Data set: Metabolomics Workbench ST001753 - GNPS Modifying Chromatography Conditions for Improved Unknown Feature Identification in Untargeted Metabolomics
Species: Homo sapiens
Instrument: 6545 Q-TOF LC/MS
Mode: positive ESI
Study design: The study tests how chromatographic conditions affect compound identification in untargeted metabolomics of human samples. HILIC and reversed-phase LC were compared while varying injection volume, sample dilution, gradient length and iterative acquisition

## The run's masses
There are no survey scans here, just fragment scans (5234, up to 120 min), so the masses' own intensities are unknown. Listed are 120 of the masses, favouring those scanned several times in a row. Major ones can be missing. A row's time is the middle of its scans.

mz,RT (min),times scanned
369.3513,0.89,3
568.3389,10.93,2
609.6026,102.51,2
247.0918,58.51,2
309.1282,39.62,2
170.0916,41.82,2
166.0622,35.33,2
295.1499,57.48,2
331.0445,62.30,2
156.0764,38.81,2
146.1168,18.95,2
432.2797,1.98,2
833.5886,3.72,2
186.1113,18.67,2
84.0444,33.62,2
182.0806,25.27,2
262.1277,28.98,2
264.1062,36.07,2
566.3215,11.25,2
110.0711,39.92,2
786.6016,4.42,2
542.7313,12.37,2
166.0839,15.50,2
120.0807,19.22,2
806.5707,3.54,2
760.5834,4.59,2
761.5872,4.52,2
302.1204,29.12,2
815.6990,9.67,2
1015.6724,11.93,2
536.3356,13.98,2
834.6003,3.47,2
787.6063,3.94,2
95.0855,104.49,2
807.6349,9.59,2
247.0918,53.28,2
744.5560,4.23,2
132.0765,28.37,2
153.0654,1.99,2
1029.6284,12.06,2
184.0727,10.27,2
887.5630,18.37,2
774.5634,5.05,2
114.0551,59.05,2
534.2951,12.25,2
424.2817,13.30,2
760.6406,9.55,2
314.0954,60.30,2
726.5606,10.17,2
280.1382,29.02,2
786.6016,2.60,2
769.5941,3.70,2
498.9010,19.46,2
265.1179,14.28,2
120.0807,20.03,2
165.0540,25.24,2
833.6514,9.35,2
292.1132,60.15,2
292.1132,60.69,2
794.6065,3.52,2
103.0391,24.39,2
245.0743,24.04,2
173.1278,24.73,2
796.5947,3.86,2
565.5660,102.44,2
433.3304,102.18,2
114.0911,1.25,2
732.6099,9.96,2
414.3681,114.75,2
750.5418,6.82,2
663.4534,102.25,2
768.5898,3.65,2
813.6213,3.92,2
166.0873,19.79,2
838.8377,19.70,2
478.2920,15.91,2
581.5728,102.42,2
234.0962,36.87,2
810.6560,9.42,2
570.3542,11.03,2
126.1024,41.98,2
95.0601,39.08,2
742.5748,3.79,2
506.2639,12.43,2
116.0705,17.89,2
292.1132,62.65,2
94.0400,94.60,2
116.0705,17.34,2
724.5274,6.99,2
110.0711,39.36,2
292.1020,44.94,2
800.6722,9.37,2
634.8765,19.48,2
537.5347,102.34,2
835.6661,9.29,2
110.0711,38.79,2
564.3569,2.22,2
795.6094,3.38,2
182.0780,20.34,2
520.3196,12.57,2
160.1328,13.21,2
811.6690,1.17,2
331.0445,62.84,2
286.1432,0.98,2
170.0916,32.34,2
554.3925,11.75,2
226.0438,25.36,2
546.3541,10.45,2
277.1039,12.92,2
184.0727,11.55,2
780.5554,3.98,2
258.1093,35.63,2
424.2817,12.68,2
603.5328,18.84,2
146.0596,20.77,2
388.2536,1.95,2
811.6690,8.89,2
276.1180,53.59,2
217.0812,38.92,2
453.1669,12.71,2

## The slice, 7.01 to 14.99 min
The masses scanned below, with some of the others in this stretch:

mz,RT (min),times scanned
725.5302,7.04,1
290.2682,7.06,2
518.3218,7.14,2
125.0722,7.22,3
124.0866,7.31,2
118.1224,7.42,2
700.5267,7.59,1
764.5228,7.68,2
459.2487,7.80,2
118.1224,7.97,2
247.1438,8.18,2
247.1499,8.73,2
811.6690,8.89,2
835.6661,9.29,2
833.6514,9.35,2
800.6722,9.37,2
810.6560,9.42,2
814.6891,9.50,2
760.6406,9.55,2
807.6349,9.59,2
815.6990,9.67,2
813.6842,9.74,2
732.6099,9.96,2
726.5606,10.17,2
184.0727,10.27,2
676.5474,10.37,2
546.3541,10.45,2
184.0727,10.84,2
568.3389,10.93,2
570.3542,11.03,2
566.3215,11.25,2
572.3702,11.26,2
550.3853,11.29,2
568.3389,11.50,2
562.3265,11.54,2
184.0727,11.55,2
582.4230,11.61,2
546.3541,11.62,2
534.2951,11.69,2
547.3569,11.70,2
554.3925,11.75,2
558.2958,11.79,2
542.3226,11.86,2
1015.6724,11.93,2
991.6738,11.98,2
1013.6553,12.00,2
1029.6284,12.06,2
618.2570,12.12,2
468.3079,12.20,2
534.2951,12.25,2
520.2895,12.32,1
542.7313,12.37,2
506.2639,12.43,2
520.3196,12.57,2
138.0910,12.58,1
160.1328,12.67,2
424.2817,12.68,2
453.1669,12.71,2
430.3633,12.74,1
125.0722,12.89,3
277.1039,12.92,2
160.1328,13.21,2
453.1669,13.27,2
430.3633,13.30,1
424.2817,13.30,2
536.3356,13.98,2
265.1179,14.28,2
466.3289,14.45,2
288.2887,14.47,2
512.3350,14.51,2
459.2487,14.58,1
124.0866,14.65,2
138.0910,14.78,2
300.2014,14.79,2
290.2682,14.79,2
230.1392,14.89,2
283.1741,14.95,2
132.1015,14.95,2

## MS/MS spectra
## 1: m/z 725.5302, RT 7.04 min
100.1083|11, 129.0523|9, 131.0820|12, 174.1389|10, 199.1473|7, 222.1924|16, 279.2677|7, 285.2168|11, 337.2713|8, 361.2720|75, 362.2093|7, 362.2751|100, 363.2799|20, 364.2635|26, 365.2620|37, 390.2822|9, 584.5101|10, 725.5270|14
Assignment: Ion formula probably C41H75NO7P+. What was isolated is the M+1 isotope of that ion.

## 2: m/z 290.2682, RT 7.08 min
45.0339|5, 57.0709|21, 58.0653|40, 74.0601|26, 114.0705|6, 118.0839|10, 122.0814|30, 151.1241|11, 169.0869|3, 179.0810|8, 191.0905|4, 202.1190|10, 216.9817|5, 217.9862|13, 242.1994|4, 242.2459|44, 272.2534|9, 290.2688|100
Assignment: Likely formula C16H35NO3 ([M+H]+, ion C16H36NO3+).

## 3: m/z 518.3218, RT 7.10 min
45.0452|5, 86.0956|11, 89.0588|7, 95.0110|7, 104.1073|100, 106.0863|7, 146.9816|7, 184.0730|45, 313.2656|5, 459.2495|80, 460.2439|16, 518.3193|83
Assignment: Tentatively the lipid LPC 16:0 (C24H50NO7P, [M+Na]+).
Peaks:
m/z 518.3193 C24H50NNaO7P+ (precursor)
m/z 460.2439 C20H40NNaO7P+ (loss of C4H10)
m/z 459.2495 C21H41NaO7P+ (loss of C3H9N)
m/z 146.9816 C2H5NaO4P+
m/z 106.0863 C4H12NO2+
m/z 104.1073 C5H14NO+
m/z 95.0110 C3H4NaO2+
m/z 86.0956 C5H12N+

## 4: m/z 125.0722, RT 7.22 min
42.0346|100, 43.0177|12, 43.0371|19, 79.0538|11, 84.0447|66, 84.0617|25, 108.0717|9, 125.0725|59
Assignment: By mass alone: 84.0447 C4H6NO+, 79.0538 C6H7+, 43.0177 C2H3O+, 42.0346 C2H4N+.

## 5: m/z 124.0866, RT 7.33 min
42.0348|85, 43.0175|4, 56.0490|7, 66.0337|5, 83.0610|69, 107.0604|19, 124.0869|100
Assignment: Ion formula C6H10N3+; adduct and structure open.
Peaks:
m/z 124.0869 C6H10N3+ (precursor)
m/z 107.0604 C6H7N2+ (loss of NH3)
m/z 83.0610 C4H7N2+ (loss of C2H3N)
m/z 66.0337 C4H4N+ (loss of C2H6N2)
m/z 56.0490 C3H6N+ (loss of C3H4N2)

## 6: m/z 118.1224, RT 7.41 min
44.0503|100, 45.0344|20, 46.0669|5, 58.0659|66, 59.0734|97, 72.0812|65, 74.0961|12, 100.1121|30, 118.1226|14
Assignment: [M+H]+ of C6H15NO, probably N,N-Diethylethanolamine, CCN(CC)CCO. Likely class: Organonitrogen compounds.
Ranked candidates for C6H15NO [M+H]+:
N,N-Diethylethanolamine, CCN(CC)CCO (80%)
something else (20%)
Peaks:
m/z 118.1226 C6H16NO+ (precursor)
m/z 100.1121 C6H14N+ (loss of H2O)
m/z 74.0961 C4H12N+ (loss of C2H4O)
m/z 72.0812 C4H10N+ (loss of C2H6O)
m/z 58.0659 C3H8N+ (loss of C3H8O)
m/z 45.0344 C2H5O+ (loss of C4H11N)
m/z 44.0503 C2H6N+ (loss of C4H10O)

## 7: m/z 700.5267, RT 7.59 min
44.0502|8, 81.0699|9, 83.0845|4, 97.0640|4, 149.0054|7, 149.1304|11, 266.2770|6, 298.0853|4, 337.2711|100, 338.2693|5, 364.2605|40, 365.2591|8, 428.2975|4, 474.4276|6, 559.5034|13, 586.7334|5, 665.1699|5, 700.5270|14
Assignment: Likely the lipid PE O-34:3 (C39H74NO7P, [M+H]+).
Peaks:
m/z 700.5270 C39H75NO7P+ (precursor)
m/z 364.2605 C18H39NO4P+
m/z 338.2693 C20H36NO3+
m/z 337.2711 C21H37O3+
m/z 97.0640 C6H9O+
m/z 83.0845 C6H11+
m/z 81.0699 C6H9+
m/z 44.0502 C2H6N+

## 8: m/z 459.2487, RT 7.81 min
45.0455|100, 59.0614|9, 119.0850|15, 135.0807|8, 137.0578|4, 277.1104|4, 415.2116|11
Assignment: By mass alone: 135.0807 C9H11O+, 119.0850 C9H11+. Ranked ion formulas (unconfirmed): C25H35N2O6+ 0.31.

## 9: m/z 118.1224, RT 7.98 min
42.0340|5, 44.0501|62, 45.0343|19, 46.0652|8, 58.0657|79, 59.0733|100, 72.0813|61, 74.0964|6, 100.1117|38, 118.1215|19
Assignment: [M+H]+ of C6H15NO, probably N,N-Diethylethanolamine, CCN(CC)CCO. Likely class: Organonitrogen compounds.
Ranked candidates for C6H15NO [M+H]+:
N,N-Diethylethanolamine, CCN(CC)CCO (80%)
something else (20%)
Peaks:
m/z 118.1215 C6H16NO+ (precursor)
m/z 100.1117 C6H14N+ (loss of H2O)
m/z 74.0964 C4H12N+ (loss of C2H4O)
m/z 72.0813 C4H10N+ (loss of C2H6O)
m/z 58.0657 C3H8N+ (loss of C3H8O)
m/z 46.0652 C2H8N+ (loss of C4H8O)
m/z 45.0343 C2H5O+ (loss of C4H11N)
m/z 44.0501 C2H6N+ (loss of C4H10O)
m/z 42.0340 C2H4N+

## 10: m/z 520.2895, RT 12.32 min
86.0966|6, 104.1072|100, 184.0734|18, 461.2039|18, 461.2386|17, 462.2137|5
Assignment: By mass alone: 104.1072 C5H14NO+, 86.0966 C5H12N+. Ranked ion formulas (unconfirmed): C28H42NO8+ 0.51.

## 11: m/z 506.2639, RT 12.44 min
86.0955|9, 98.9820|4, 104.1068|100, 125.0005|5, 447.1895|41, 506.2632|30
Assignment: Likely the lipid LPC 14:0 (C22H46NO7P, [M+K]+).
Peaks:
m/z 506.2632 C22H46KNO7P+ (precursor)
m/z 447.1895 C19H37KO7P+ (loss of C3H9N)
m/z 104.1068 C5H14NO+
m/z 86.0955 C5H12N+

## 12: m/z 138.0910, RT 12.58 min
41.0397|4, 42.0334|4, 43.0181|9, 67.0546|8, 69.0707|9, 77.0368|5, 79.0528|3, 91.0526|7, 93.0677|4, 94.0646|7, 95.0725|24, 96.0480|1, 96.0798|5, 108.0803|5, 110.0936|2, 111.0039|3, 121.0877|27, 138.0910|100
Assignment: Likely formula C8H11NO ([M+H]+, ion C8H12NO+).
Ranked candidates:
2,4,6-Trimethylpyridine 1-oxide, Cc1cc(C)[n+]([O-])c(C)c1 as [M+H]+ (25%)
1-hydroxy-2,4,5-trimethylpyridin-1-ium, Cc1cc(C)[n+](O)cc1C as [M]+ (13%)
1-hydroxy-2,3,6-trimethylpyridin-1-ium, Cc1ccc(C)[n+](O)c1C as [M]+ (9%)
1-hydroxy-2,3,4-trimethylpyridin-1-ium, Cc1cc[n+](O)c(C)c1C as [M]+ (7%)
2,3,5-trimethyl-1-oxidopyridin-1-ium, Cc1cc(C)c(C)[n+]([O-])c1 as [M+H]+ (4%)
something else (42%)
Peaks:
m/z 138.0910 C8H12NO+ (precursor)
m/z 121.0877 C8H11N+•
m/z 108.0803 C7H10N+ (loss of CH2O)
m/z 96.0798 C6H10N+ (loss of C2H2O)
m/z 94.0646 C6H8N+ (loss of C2H4O)
m/z 69.0707 C5H9+ (loss of C3H3NO)
m/z 67.0546 C5H7+ (loss of C3H5NO)
m/z 43.0181 C2H3O+ (loss of C6H9N)
m/z 42.0334 C2H4N+ (loss of C6H8O)

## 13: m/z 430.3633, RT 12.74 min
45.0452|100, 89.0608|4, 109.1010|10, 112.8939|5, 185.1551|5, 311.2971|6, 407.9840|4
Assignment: By mass alone: 109.1010 C8H13+. Ranked ion formulas (unconfirmed): C23H48N3O4+ 0.45.

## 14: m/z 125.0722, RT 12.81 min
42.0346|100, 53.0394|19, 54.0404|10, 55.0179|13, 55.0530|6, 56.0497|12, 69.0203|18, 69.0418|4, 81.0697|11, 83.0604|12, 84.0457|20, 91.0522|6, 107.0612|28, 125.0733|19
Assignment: Likely formula C6H8N2O ([M+H]+, ion C6H9N2O+).
Peaks:
m/z 83.0604 C4H7N2+ (loss of C2H2O)
m/z 56.0497 C3H6N+ (loss of C3H3NO)
m/z 55.0179 C3H3O+ (loss of C3H6N2)
m/z 53.0394 C4H5+ (loss of C2H4N2O)
m/z 42.0346 C2H4N+ (loss of C4H5NO)

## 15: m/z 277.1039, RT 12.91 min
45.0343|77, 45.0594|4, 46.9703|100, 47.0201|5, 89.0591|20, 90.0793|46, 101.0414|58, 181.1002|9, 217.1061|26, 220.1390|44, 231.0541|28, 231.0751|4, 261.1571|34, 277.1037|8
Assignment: Ion formula probably C10H22KO6+. This ion alone may not settle the call. Some main peaks are unassigned, so the spectrum may be mixed.

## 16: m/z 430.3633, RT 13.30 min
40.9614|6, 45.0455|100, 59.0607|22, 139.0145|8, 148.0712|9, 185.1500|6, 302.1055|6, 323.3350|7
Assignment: Ranked ion formulas (unconfirmed): C23H48N3O4+ 0.57. Top candidate: [M+H]+ of C23H47N3O4. Under C23H48N3O4+: fragments: 148.0712 C4H10N3O3+, 59.0607 C2H7N2+.

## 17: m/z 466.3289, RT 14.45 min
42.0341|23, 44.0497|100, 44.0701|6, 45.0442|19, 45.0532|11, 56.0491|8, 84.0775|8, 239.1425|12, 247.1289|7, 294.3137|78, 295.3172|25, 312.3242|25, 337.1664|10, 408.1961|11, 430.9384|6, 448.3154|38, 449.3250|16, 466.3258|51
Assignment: Likely the lipid LPE O-18:1 (C23H48NO6P, [M+H]+).
Peaks:
m/z 466.3258 C23H49NO6P+ (precursor)
m/z 448.3154 C23H47NO5P+ (loss of H2O)
m/z 312.3242 C20H42NO+ (loss of C3H7O5P)
m/z 294.3137 C20H40N+ (loss of C3H9O6P)
m/z 239.1425 C17H19O+
m/z 56.0491 C3H6N+
m/z 44.0497 C2H6N+
m/z 42.0341 C2H4N+

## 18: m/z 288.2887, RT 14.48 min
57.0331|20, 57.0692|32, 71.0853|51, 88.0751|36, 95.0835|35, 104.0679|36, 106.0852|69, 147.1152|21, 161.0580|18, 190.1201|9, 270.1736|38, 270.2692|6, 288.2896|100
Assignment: Ion formula probably C17H38NO2+.
Peaks:
m/z 288.2896 C17H38NO2+ (precursor)
m/z 106.0852 C4H12NO2+ (loss of C13H26)
m/z 88.0751 C4H10NO+
m/z 71.0853 C5H11+
m/z 57.0692 C4H9+
m/z 57.0331 C3H5O+

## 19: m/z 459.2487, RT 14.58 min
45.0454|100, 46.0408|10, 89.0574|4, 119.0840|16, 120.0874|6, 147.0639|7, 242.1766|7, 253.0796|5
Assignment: Ion formula probably C21H41NaO7P+. This ion alone may not settle the call. Some main peaks are unassigned, so the spectrum may be mixed.

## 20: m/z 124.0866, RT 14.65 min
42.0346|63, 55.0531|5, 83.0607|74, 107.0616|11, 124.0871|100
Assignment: Ion formula C6H10N3+; adduct and structure open.
Peaks:
m/z 124.0871 C6H10N3+ (precursor)
m/z 83.0607 C4H7N2+ (loss of C2H3N)
m/z 42.0346 C2H4N+ (loss of C4H6N2)

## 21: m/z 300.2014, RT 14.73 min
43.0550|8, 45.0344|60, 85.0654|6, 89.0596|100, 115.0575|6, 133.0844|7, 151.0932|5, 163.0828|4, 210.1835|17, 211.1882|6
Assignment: [M+NH4]+ of C12H26O7, probably Hexaethylene glycol, OCCOCCOCCOCCOCCOCCO.
Ranked candidates for C12H26O7 [M+NH4]+:
Hexaethylene glycol, OCCOCCOCCOCCOCCOCCO (87%)
something else (13%)
Peaks:
m/z 89.0596 C4H9O2+ (*CCOCCO)
m/z 85.0654 C5H9O+
m/z 45.0344 C2H5O+
m/z 43.0550 C3H7+

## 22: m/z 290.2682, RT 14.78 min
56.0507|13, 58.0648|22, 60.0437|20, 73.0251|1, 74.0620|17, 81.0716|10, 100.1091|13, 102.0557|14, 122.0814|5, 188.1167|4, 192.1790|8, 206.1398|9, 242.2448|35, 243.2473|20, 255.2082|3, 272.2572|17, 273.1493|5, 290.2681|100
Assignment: Ion formula C16H36NO3+; adduct and structure open. A better scan would help confirm this.

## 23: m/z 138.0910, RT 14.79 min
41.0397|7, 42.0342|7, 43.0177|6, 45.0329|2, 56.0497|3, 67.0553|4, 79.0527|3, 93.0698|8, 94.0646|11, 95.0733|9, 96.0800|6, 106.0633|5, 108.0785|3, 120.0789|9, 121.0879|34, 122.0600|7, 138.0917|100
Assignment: Likely formula C8H11NO ([M+H]+, ion C8H12NO+).
Peaks:
m/z 138.0917 C8H12NO+ (precursor)
m/z 122.0600 C7H8NO+ (loss of CH4)
m/z 121.0879 C8H11N+•
m/z 96.0800 C6H10N+ (loss of C2H2O)
m/z 94.0646 C6H8N+ (loss of C2H4O)
m/z 93.0698 C7H9+ (loss of CH3NO)
m/z 56.0497 C3H6N+ (loss of C5H6O)
m/z 45.0329 C2H5O+ (loss of C6H7N)
m/z 43.0177 C2H3O+ (loss of C6H9N)
m/z 42.0342 C2H4N+ (loss of C6H8O)

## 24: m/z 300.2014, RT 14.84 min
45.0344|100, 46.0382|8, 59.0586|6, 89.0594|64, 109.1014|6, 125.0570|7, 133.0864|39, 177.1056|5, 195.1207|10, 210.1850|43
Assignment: Ion formula C12H30NO7+; adduct and structure open.

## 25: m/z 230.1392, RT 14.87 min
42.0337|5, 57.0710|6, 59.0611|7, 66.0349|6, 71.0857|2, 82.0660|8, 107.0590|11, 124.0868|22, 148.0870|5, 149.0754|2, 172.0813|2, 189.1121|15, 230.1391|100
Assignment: Ion formula C12H16N5+; adduct and structure open. Likely class: Diazines.
Peaks:
m/z 230.1391 C12H16N5+ (precursor)
m/z 189.1121 C10H13N4+ (loss of C2H3N)
m/z 148.0870 C8H10N3+ (loss of C4H6N2)
m/z 124.0868 C6H10N3+ (loss of C6H6N2)
m/z 71.0857 C5H11+ (loss of C7H5N5)
m/z 59.0611 C2H7N2+ (loss of C10H9N3)
m/z 42.0337 C2H4N+ (loss of C10H12N4)

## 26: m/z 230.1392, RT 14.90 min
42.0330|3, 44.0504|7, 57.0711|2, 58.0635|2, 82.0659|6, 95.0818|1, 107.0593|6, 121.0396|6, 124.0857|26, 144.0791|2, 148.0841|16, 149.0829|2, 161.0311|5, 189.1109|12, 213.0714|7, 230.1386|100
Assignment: Ion formula C12H16N5+; adduct and structure open. A better scan would help confirm this.

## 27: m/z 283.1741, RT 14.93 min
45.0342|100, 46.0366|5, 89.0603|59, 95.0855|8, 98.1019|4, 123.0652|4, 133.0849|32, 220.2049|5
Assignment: Tentatively Hexaethylene glycol, OCCOCCOCCOCCOCCOCCO (C12H26O7, [M+H]+). Likely class: Organooxygen compounds.
Ranked candidates for C12H26O7 [M+H]+:
Hexaethylene glycol, OCCOCCOCCOCCOCCOCCO (68%)
something else (32%)
Peaks:
m/z 133.0849 C6H13O3+ (loss of C6H14O4)
m/z 123.0652 C4H11O4+ (loss of C8H16O3)
m/z 95.0855 C7H11+
m/z 89.0603 C4H9O2+ (loss of C8H18O5)
m/z 45.0342 C2H5O+

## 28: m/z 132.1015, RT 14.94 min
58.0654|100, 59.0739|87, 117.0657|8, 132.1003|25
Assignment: Likely formula C6H13NO2 ([M+H]+, ion C6H14NO2+).
Ranked candidates for C6H13NO2 [M+H]+:
Alanine betaine, CC(C(=O)[O-])[N+](C)(C)C (28%)
something else (72%)
Peaks:
m/z 132.1003 C6H14NO2+ (precursor)
m/z 58.0654 C3H8N+ (loss of C3H6O2)

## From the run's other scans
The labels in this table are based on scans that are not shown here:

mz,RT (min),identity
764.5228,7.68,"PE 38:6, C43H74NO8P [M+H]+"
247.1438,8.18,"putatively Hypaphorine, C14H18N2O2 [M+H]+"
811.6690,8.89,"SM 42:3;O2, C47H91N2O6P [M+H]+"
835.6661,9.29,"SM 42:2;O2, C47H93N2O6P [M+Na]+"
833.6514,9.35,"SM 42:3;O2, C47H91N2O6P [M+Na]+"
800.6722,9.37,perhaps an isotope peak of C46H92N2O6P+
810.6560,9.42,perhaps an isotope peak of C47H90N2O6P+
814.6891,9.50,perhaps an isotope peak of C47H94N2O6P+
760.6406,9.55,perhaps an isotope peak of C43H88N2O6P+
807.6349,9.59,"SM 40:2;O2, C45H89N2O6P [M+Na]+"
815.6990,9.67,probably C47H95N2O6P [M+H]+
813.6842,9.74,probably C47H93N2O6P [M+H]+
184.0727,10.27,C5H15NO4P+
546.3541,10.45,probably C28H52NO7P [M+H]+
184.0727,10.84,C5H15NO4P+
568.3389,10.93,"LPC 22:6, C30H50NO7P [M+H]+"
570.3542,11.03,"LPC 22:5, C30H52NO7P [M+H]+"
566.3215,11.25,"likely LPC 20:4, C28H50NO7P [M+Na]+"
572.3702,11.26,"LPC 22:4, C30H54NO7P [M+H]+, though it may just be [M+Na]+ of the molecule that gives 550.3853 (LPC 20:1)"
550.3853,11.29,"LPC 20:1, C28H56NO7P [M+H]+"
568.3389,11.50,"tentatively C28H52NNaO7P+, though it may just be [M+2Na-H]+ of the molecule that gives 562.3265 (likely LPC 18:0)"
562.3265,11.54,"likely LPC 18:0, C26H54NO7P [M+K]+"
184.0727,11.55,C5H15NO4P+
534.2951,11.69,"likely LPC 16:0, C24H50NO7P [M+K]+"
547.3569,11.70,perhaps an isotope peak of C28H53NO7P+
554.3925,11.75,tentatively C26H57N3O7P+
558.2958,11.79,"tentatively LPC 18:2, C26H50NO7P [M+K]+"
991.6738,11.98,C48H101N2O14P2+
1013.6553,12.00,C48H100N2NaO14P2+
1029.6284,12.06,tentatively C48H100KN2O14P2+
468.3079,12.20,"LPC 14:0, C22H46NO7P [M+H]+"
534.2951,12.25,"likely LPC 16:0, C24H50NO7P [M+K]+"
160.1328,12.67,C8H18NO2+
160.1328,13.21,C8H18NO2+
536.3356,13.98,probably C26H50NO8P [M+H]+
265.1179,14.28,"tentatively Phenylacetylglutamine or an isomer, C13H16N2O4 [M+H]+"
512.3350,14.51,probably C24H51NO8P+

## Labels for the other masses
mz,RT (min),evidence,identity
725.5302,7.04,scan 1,perhaps an isotope peak of C41H75NO7P+
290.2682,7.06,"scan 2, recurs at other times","probably C16H35NO3 [M+H]+ (perhaps background, or a peak's tail)"
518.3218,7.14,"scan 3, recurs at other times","tentatively LPC 16:0, C24H50NO7P [M+Na]+ (perhaps background, or a peak's tail)"
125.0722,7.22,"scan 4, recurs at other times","not assigned (perhaps background, or a peak's tail)"
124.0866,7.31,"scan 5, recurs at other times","C6H10N3+ (perhaps background, or a peak's tail)"
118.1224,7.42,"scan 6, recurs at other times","likely N,N-Diethylethanolamine, C6H15NO [M+H]+, usually a lab contaminant (perhaps background, or a peak's tail)"
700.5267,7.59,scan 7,"likely PE O-34:3, C39H74NO7P [M+H]+"
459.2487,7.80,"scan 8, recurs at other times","not assigned (perhaps background, or a peak's tail)"
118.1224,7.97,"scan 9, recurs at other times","likely N,N-Diethylethanolamine, C6H15NO [M+H]+, usually a lab contaminant (perhaps background, or a peak's tail)"
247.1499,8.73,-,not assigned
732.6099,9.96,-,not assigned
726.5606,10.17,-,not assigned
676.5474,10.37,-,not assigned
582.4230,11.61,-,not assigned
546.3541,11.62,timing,probably [M+Na]+ of the molecule that gives 562.3265 (likely LPC 18:0)
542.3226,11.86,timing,probably [M+Na]+ of the molecule that gives 558.2958 (tentatively LPC 18:2)
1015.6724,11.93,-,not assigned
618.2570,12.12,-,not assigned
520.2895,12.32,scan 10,not assigned
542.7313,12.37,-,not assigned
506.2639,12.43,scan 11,"likely LPC 14:0, C22H46NO7P [M+K]+"
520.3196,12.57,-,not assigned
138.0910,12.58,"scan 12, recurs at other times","probably C8H11NO [M+H]+ (perhaps background, or a peak's tail)"
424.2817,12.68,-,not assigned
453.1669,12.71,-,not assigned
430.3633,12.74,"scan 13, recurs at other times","not assigned (perhaps background, or a peak's tail)"
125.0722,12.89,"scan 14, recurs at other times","probably C6H8N2O [M+H]+ (perhaps background, or a peak's tail)"
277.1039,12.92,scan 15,tentatively C10H22KO6+ (the spectrum may be mixed)
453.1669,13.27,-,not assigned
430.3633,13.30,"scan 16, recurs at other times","not assigned (perhaps background, or a peak's tail)"
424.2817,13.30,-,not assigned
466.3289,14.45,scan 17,"likely LPE O-18:1, C23H48NO6P [M+H]+"
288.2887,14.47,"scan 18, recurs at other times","tentatively C17H38NO2+ (perhaps background, or a peak's tail)"
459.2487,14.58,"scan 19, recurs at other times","tentatively C21H41NaO7P+ (the spectrum may be mixed) (perhaps background, or a peak's tail)"
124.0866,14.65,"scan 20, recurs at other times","C6H10N3+ (perhaps background, or a peak's tail)"
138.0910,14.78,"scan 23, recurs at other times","probably C8H11NO [M+H]+ (perhaps background, or a peak's tail)"
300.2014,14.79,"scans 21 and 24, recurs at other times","likely Hexaethylene glycol, C12H26O7 [M+NH4]+, usually a lab contaminant (perhaps background, or a peak's tail)"
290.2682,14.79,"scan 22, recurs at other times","probably C16H36NO3+ (perhaps background, or a peak's tail)"
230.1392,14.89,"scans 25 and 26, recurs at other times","C12H16N5+ (perhaps background, or a peak's tail)"
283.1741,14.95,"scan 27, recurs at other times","tentatively Hexaethylene glycol, C12H26O7 [M+H]+, usually a lab contaminant (perhaps background, or a peak's tail)"
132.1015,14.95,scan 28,probably C6H13NO2 [M+H]+

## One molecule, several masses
- At 11.54 min, 2 masses probably come from one molecule, likely LPC 18:0 (C26H54NO7P): 562.3265 [M+K]+ and 546.3541 [M+Na]+.
- At 11.79 min, 2 masses probably come from one molecule, tentatively LPC 18:2 (C26H50NO7P): 558.2958 [M+K]+ and 542.3226 [M+Na]+.